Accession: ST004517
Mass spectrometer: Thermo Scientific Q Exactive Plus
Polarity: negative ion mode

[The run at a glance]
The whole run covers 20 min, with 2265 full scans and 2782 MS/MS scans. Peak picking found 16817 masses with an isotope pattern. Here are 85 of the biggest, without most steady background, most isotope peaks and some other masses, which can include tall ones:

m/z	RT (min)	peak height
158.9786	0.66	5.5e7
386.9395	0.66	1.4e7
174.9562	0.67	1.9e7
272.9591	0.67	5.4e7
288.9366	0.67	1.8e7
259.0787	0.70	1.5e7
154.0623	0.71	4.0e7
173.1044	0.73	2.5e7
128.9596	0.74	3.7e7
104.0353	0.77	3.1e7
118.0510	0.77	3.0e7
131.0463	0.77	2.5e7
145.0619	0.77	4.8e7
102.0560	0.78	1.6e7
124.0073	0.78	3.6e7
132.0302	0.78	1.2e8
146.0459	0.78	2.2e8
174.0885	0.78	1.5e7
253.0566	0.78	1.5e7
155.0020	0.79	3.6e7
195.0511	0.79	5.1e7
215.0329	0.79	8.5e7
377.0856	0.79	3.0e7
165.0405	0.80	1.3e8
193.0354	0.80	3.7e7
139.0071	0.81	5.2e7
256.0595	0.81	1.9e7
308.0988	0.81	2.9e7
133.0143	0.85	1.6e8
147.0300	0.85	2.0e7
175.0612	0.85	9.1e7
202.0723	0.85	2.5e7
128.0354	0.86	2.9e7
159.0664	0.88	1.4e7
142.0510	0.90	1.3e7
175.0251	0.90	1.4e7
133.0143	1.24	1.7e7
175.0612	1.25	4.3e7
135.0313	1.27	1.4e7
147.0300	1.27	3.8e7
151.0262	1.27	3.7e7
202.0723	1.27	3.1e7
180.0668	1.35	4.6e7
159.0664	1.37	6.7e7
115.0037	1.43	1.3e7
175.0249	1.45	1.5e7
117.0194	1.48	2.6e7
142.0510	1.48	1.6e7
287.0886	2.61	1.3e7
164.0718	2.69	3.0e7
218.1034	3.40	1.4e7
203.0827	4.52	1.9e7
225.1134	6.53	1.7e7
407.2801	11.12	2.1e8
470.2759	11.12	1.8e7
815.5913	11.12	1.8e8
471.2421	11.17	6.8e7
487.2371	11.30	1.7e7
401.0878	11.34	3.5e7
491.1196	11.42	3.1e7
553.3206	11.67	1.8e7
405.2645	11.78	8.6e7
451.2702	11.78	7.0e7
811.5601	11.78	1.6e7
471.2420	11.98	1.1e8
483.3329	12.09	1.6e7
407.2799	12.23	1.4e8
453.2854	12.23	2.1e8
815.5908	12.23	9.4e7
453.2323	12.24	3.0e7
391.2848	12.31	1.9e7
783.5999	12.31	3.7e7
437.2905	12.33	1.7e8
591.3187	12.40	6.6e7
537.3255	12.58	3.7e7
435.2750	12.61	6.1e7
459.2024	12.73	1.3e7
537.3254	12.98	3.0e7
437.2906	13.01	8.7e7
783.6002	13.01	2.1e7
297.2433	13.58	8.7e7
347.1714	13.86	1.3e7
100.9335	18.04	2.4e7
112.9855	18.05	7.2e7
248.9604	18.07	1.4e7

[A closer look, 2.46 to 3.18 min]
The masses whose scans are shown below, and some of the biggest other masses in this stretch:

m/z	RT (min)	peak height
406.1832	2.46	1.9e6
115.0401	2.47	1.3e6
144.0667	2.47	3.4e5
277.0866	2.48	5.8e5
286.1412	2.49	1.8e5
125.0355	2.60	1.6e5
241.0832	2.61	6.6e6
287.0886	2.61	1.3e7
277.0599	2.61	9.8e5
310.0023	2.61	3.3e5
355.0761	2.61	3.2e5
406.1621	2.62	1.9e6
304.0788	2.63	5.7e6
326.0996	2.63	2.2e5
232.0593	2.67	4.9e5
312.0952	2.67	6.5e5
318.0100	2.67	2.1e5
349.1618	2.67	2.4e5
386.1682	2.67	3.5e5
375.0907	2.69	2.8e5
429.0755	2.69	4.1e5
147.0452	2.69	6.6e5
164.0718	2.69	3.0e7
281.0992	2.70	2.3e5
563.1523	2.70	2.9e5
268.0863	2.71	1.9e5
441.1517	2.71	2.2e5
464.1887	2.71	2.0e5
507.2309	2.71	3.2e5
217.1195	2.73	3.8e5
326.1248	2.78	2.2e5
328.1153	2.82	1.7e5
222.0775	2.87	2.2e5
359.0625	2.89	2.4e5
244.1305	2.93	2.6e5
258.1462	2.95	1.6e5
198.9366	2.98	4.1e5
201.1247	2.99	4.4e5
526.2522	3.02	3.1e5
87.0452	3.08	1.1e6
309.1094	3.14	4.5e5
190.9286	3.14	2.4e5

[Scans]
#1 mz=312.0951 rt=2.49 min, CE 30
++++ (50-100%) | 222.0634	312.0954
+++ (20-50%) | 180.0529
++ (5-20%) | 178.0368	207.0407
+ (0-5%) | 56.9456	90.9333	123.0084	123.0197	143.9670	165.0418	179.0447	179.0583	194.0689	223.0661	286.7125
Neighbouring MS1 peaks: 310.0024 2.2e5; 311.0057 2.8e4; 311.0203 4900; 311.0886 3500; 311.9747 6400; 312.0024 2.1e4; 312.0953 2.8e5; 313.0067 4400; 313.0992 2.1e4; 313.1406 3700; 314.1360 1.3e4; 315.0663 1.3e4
C11H14N5O6-; most likely C11H15N5O6 as [M-H]-. No structure assigned. A better scan would help confirm this. Estimated probability 0.87.
Peaks: m/z 312.0954 precursor; m/z 222.0634 C8H8N5O3- loss of C3H6O3; m/z 207.0407 C9H7N2O4-; m/z 194.0689 C7H8N5O2-; m/z 180.0529 C6H6N5O2-; m/z 178.0368 C6H4N5O2-; m/z 165.0418 C6H5N4O2-
Candidates for C11H15N5O6 [M-H]-, with the chance of each: 0.33 COC1C(O)C(CO)OC1n1c(=O)[nH]c2c(=O)[nH]c(N)nc21; 0.05 CC1(O)C(O)C(CO)OC1n1c(=O)[nH]c2c(=O)[nH]c(N)nc21; 0.03 CC1(O)C(O)C(CO)OC1(O)c1cnc2c(=O)[nH]c(N)nn12; 0.03 COC12N=CN(C3OC(CO)C(O)C3O)C1=NC(=N)NC2=O; 0.03 Nc1nc2c([nH]c(=O)n2CC2OC(CO)C(O)C2O)c(=O)[nH]1; 0.53 not listed

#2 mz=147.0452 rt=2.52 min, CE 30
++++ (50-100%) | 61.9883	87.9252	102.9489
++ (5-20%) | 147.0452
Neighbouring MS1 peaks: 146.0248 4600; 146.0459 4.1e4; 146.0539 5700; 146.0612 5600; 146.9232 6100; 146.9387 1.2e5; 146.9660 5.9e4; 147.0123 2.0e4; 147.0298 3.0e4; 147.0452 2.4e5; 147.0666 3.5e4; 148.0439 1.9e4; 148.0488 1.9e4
Best ion formula, uncertain: C9H7O2-. Some main peaks are unassigned, so the spectrum may be mixed. The spectrum may be mixed.

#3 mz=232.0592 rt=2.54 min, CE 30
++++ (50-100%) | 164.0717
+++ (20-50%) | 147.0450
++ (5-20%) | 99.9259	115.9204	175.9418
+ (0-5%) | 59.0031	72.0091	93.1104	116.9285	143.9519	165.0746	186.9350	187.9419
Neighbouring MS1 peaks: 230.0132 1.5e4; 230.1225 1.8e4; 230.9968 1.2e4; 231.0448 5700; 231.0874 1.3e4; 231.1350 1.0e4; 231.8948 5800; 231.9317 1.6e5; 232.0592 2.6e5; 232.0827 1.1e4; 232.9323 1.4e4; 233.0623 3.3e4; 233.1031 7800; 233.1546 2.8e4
[M-H+HCOONa]- of C9H11NO2, probably Phenylalanine, NC(Cc1ccccc1)C(=O)O. Estimated probability 0.89. Likely class: Carboxylic acids and derivatives. This ion alone may not settle the call.
Peaks: m/z 164.0717 C9H10NO2- loss of CHNaO2; m/z 147.0450 C9H7O2- from *C(Cc1ccccc1)C(=O)O; m/z 72.0091 C2H2NO2-

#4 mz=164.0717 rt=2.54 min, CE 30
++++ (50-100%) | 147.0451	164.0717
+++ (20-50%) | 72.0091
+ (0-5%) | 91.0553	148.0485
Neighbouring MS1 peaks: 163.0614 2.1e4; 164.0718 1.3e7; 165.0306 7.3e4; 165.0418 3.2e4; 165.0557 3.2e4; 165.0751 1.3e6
Comes out with scan 3, and the two masses fit one molecule, C9H11NO2, as [M-H+HCOONa]- there and [M-H]- here. Phenylalanine, NC(Cc1ccccc1)C(=O)O or a close isomer (C9H11NO2, [M-H]-). Estimated probability 0.96. Likely class: Carboxylic acids and derivatives.
Peaks: m/z 164.0717 precursor; m/z 147.0451 C9H7O2- loss of NH3; m/z 72.0091 C2H2NO2- loss of C7H8
Candidates for C9H11NO2 [M-H]-, with the chance of each: 0.48 Phenylalanine, NC(Cc1ccccc1)C(=O)O; 0.52 not listed

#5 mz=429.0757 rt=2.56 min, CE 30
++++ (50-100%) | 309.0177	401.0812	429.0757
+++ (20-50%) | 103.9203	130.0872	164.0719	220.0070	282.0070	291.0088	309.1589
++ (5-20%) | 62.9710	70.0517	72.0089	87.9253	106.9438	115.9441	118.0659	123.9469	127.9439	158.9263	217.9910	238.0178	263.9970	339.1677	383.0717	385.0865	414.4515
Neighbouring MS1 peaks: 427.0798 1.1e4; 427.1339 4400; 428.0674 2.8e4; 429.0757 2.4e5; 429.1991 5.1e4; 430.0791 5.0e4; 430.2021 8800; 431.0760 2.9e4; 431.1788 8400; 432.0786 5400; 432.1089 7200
Mass differences fit CO to 401.0812, CO2 to 385.0865.

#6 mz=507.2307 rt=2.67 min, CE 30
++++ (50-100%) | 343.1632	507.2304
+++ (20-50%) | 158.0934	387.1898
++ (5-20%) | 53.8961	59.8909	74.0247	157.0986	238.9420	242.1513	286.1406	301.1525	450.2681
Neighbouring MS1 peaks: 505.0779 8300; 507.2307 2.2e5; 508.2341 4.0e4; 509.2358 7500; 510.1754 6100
Candidate ion formulas, none certain: C20H35N4O11-, score 0.44.

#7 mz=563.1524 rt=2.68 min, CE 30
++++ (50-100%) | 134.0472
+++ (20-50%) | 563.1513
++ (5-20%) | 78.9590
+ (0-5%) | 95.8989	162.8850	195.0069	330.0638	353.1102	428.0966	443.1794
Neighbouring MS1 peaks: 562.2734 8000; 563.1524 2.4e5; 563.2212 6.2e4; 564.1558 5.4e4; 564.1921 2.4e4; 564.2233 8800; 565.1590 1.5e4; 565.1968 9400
C20H24N10O8P-; most likely C20H25N10O8P as [M-H]-. No structure assigned. Estimated probability 0.98. Likely class: Purine nucleotides.
Peaks: m/z 563.1513 precursor; m/z 443.1794 C19H23N8O5-; m/z 134.0472 C5H4N5-; m/z 78.9590 O3P-
Candidates for C20H25N10O8P [M-H]-, with the chance of each: 0.22 Nc1ncnc2c1ncn2C1CC(O)C(COP(=O)(O)OCC2OC(n3cnc4c(N)ncnc43)CC2O)O1; 0.16 dApdA, Nc1ncnc2c1ncn2C1CC(O)C(COP(=O)(O)OC2CC(n3cnc4c(N)ncnc43)OC2CO)O1; 0.62 not listed

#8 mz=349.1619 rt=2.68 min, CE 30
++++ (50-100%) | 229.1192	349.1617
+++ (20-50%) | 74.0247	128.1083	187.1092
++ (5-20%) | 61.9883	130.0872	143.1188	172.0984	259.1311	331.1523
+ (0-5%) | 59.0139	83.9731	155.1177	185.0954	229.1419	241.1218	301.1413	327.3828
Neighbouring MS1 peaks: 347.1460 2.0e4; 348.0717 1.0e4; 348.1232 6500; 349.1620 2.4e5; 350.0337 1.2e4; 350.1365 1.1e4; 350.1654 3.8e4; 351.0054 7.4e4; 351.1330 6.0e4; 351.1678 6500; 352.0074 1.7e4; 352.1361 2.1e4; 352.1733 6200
Ion formula C14H25N2O8-; adduct and structure open. Estimated probability 0.99. Likely class: Carboxylic acids and derivatives.
Peaks: m/z 349.1617 precursor; m/z 301.1413 C13H21N2O6- loss of CH4O2; m/z 229.1192 C10H17N2O4-; m/z 187.1092 C8H15N2O3-; m/z 172.0984 C8H14NO3-; m/z 143.1188 C7H15N2O-; m/z 130.0872 C6H12NO2-; m/z 128.1083 C7H14NO-; m/z 74.0247 C2H4NO2-; m/z 59.0139 C2H3O2-

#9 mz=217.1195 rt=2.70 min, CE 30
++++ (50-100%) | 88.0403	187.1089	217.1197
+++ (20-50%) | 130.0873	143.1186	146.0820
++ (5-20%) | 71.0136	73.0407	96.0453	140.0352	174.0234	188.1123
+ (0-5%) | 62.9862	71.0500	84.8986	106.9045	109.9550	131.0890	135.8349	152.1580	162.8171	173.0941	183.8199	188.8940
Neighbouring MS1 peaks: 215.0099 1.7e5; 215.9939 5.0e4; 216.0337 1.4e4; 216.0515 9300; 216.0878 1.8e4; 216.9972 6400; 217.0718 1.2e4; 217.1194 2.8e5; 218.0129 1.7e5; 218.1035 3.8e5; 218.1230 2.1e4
C9H17N2O4-; most likely C9H18N2O4 as [M-H]-. No structure assigned. Estimated probability 0.98. Likely class: Carboxylic acids and derivatives.
Peaks: m/z 217.1197 precursor; m/z 187.1089 C8H15N2O3- loss of CH2O; m/z 146.0820 C6H12NO3- loss of C3H5NO; m/z 143.1186 C7H15N2O- loss of C2H2O3; m/z 140.0352 C6H6NO3-; m/z 130.0873 C6H12NO2- loss of C3H5NO2; m/z 96.0453 C5H6NO-; m/z 88.0403 C3H6NO2-; m/z 73.0407 C2H5N2O-; m/z 71.0500 C4H7O-; m/z 71.0136 C3H3O2-
Candidates for C9H18N2O4 [M-H]-, with the chance of each: 0.19 Serylleucine, CC(C)CC(NC(=O)C(N)CO)C(=O)O; 0.11 Ser-Ile, CCC(C)C(NC(=O)C(N)CO)C(=O)O; 0.04 CCC(C)C(N)C(=O)OC(=O)C(N)CO; 0.66 not listed

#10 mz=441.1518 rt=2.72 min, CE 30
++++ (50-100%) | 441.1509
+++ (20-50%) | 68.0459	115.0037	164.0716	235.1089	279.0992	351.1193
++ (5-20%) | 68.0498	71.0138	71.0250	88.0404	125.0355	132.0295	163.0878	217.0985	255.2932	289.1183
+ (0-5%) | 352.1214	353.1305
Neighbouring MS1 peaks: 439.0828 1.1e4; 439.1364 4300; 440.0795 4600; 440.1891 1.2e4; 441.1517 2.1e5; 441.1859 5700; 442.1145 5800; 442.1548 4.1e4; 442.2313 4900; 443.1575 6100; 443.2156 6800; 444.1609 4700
Formula only (level 4): C19H26N2O10, [M-H]-.
Peaks: m/z 441.1509 precursor; m/z 351.1193 C16H19N2O7- loss of C3H6O3; m/z 289.1183 C15H17N2O4-; m/z 279.0992 C13H15N2O5-; m/z 235.1089 C12H15N2O3-; m/z 217.0985 C12H13N2O2-; m/z 164.0716 C9H10NO2-; m/z 163.0878 C9H11N2O-; m/z 132.0295 C4H6NO4-; m/z 125.0355 C5H5N2O2-; m/z 115.0037 C4H3O4-; m/z 88.0404 C3H6NO2-; m/z 71.0250 C2H3N2O-; m/z 71.0138 C3H3O2-; m/z 68.0498 C4H6N-

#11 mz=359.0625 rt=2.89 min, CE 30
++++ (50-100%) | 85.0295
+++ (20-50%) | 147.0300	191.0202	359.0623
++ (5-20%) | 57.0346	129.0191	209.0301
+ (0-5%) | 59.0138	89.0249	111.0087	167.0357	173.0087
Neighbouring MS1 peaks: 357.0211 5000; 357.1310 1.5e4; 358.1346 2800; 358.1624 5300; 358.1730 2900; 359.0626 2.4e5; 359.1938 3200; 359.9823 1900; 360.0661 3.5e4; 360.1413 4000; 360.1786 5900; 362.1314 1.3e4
C14H15O11-; most likely C14H16O11 as [M-H]-. No structure assigned. Estimated probability 1.00. Likely class: Organooxygen compounds.
Peaks: m/z 359.0623 precursor; m/z 209.0301 C6H9O8-; m/z 191.0202 C6H7O7-; m/z 147.0300 C5H7O5-; m/z 129.0191 C5H5O4-; m/z 85.0295 C4H5O2-; m/z 59.0138 C2H3O2-; m/z 57.0346 C3H5O-
Candidates for C14H16O11 [M-H]-, with the chance of each: 0.19 COc1cc(C(=O)OC(C(=O)O)C(O)C(O)C(O)C(=O)O)ccc1O (in silico); 0.81 not listed

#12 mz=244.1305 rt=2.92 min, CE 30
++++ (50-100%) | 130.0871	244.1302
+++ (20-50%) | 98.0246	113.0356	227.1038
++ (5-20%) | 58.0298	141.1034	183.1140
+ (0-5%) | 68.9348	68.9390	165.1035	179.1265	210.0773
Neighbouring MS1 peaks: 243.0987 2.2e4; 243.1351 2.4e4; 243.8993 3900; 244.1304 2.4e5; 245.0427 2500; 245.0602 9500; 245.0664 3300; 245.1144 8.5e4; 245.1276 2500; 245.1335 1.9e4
Ion formula C10H18N3O4-; adduct and structure open. Estimated probability 1.00. Likely class: Carboxylic acids and derivatives.
Peaks: m/z 244.1302 precursor; m/z 227.1038 C10H15N2O4- loss of NH3; m/z 183.1140 C9H15N2O2- loss of CH3NO2; m/z 141.1034 C7H13N2O-; m/z 130.0871 C6H12NO2-; m/z 113.0356 C4H5N2O2-; m/z 98.0246 C4H4NO2-; m/z 58.0298 C2H4NO-

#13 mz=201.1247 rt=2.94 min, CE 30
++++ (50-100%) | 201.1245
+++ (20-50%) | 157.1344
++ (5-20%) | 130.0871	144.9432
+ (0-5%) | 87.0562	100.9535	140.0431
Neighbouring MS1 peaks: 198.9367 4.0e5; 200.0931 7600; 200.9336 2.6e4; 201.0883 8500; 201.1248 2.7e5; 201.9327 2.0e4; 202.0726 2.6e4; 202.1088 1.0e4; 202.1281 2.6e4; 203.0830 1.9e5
[M-H]- of C9H18N2O3; a weak lead is Ala-Leu, CC(C)CC(NC(=O)C(C)N)C(=O)O or something close to it. Estimated probability 0.54. Likely class: Carboxylic acids and derivatives.
Peaks: m/z 201.1245 precursor; m/z 157.1344 C8H17N2O- loss of CO2; m/z 130.0871 C6H12NO2- loss of C3H5NO; m/z 87.0562 C3H7N2O-

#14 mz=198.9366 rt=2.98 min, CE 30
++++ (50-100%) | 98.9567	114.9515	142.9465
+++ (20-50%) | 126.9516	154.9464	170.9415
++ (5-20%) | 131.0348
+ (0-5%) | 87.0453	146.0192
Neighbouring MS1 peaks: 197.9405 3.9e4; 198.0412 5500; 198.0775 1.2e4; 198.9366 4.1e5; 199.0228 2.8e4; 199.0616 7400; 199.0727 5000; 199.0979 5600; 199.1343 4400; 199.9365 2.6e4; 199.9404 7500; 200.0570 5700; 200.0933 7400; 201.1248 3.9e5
Reads as inorganic or metal-containing ion. Estimated probability 0.80.

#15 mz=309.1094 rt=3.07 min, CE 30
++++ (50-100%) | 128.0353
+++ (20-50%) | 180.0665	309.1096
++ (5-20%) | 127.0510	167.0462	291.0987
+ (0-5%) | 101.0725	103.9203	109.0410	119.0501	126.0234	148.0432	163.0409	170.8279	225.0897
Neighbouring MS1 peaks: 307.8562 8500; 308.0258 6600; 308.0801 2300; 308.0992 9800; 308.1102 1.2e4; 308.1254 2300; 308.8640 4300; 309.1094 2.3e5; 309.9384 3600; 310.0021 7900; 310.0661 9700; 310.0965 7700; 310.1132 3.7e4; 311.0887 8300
C14H18N2O6, seen as [M-H]-. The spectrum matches Glutamyltyrosine, NC(CCC(O)=NC(Cc1ccc(O)cc1)C(=O)O)C(=O)O (MSI level 2). Class: Organic acids and derivatives > Carboxylic acids and derivatives.
Peaks: m/z 309.1096 precursor; m/z 291.0987 C14H15N2O5- loss of H2O; m/z 180.0665 C9H10NO3-; m/z 167.0462 C7H7N2O3-; m/z 163.0409 C9H7O3- from *C(Cc1ccc(O)cc1)C(=O)O; m/z 128.0353 C5H6NO3-; m/z 127.0510 C5H7N2O2-; m/z 119.0501 C8H7O-; m/z 109.0410 C5H5N2O-; m/z 101.0725 C4H9N2O-

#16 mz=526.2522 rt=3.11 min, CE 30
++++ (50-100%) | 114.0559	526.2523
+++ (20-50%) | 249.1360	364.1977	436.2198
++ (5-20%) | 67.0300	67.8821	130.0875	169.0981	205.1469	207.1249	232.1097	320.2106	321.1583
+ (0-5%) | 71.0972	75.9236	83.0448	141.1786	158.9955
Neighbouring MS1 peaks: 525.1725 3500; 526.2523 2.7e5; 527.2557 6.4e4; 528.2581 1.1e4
C23H36N5O9-; most likely C23H37N5O9 as [M-H]-. No structure assigned. Estimated probability 0.99. Likely class: Carboxylic acids and derivatives.
Peaks: m/z 526.2523 precursor; m/z 436.2198 C20H30N5O6- loss of C3H6O3; m/z 321.1583 C17H23NO5-•; m/z 320.2106 C18H28N2O3-•; m/z 249.1360 C12H17N4O2-; m/z 232.1097 C12H14N3O2-; m/z 207.1249 C10H15N4O-; m/z 205.1469 C13H19NO-•; m/z 169.0981 C8H13N2O2-; m/z 130.0875 C6H12NO2-; m/z 114.0559 C5H8NO2-; m/z 67.0300 C3H3N2-

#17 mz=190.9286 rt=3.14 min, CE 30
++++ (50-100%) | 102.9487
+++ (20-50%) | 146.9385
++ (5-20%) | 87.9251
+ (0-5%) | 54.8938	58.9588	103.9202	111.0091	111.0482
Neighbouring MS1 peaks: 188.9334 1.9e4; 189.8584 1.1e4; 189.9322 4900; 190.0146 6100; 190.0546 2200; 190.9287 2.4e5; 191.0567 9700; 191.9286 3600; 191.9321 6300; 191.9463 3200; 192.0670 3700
Reads as inorganic or metal-containing ion. Estimated probability 0.80.

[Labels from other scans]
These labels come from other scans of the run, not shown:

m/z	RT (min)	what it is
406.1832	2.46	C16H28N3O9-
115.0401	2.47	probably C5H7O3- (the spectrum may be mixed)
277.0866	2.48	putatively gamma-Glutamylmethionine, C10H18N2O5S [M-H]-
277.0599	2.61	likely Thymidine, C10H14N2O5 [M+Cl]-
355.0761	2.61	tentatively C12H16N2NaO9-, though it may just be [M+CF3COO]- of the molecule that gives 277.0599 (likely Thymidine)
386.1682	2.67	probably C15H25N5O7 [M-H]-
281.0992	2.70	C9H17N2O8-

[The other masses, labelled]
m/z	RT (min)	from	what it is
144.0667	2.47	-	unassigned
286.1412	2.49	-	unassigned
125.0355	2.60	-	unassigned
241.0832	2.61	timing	probably [M-H]- of the molecule that gives 277.0599 (likely Thymidine)
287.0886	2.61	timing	probably [M+HCOO]- of the molecule that gives 277.0599 (likely Thymidine)
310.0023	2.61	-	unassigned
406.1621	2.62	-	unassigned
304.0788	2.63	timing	probably [M+NO3]- of the molecule that gives 277.0599 (likely Thymidine)
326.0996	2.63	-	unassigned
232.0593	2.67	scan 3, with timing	probably [M-H+HCOONa]- of the molecule that gives 164.0718 (Phenylalanine or an isomer)
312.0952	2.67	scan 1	probably C11H15N5O6 [M-H]-
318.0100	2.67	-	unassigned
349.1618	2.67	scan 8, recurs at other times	C14H25N2O8- (perhaps background, or a peak's tail)
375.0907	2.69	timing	probably [M+NO3]- of the molecule that gives 312.0952 (C11H15N5O6)
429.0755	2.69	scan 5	unassigned
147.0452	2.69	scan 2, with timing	C9H7O2-, probably an in-source fragment of the molecule that gives 164.0718 (Phenylalanine or an isomer)
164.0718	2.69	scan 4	Phenylalanine or an isomer, C9H11NO2 [M-H]-
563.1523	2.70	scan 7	probably C20H25N10O8P [M-H]-
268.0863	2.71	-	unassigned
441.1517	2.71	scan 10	probably C19H26N2O10 [M-H]-
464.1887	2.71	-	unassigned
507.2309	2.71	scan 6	unassigned
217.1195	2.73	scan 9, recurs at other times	probably C9H18N2O4 [M-H]- (perhaps background, or a peak's tail)
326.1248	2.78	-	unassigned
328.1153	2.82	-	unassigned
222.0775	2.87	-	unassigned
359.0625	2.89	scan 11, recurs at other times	probably C14H16O11 [M-H]- (perhaps background, or a peak's tail)
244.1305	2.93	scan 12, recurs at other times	C10H18N3O4- (perhaps background, or a peak's tail)
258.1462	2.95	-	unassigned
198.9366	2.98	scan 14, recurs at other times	probably an inorganic or metal-containing ion (perhaps background, or a peak's tail)
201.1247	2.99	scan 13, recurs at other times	tentatively Ala-Leu or an isomer, C9H18N2O3 [M-H]- (perhaps background, or a peak's tail)
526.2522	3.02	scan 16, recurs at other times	probably C23H37N5O9 [M-H]- (perhaps background, or a peak's tail)
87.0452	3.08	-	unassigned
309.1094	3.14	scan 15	putatively Glutamyltyrosine, C14H18N2O6 [M-H]-
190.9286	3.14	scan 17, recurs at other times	probably an inorganic or metal-containing ion (perhaps background, or a peak's tail)

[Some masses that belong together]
- At 2.61 min, 4 masses probably come from one molecule, likely Thymidine (C10H14N2O5): 277.0599 [M+Cl]-, 241.0832 [M-H]-, 287.0886 [M+HCOO]- and 304.0788 [M+NO3]-.
- At 2.67 min, 2 masses probably come from one molecule, C11H15N5O6: 312.0952 [M-H]- and 375.0907 [M+NO3]-.
- At 2.69 min, 3 masses probably come from one molecule, Phenylalanine or an isomer (C9H11NO2): 164.0718 [M-H]-, 232.0593 [M-H+HCOONa]- and 147.0452 fragment.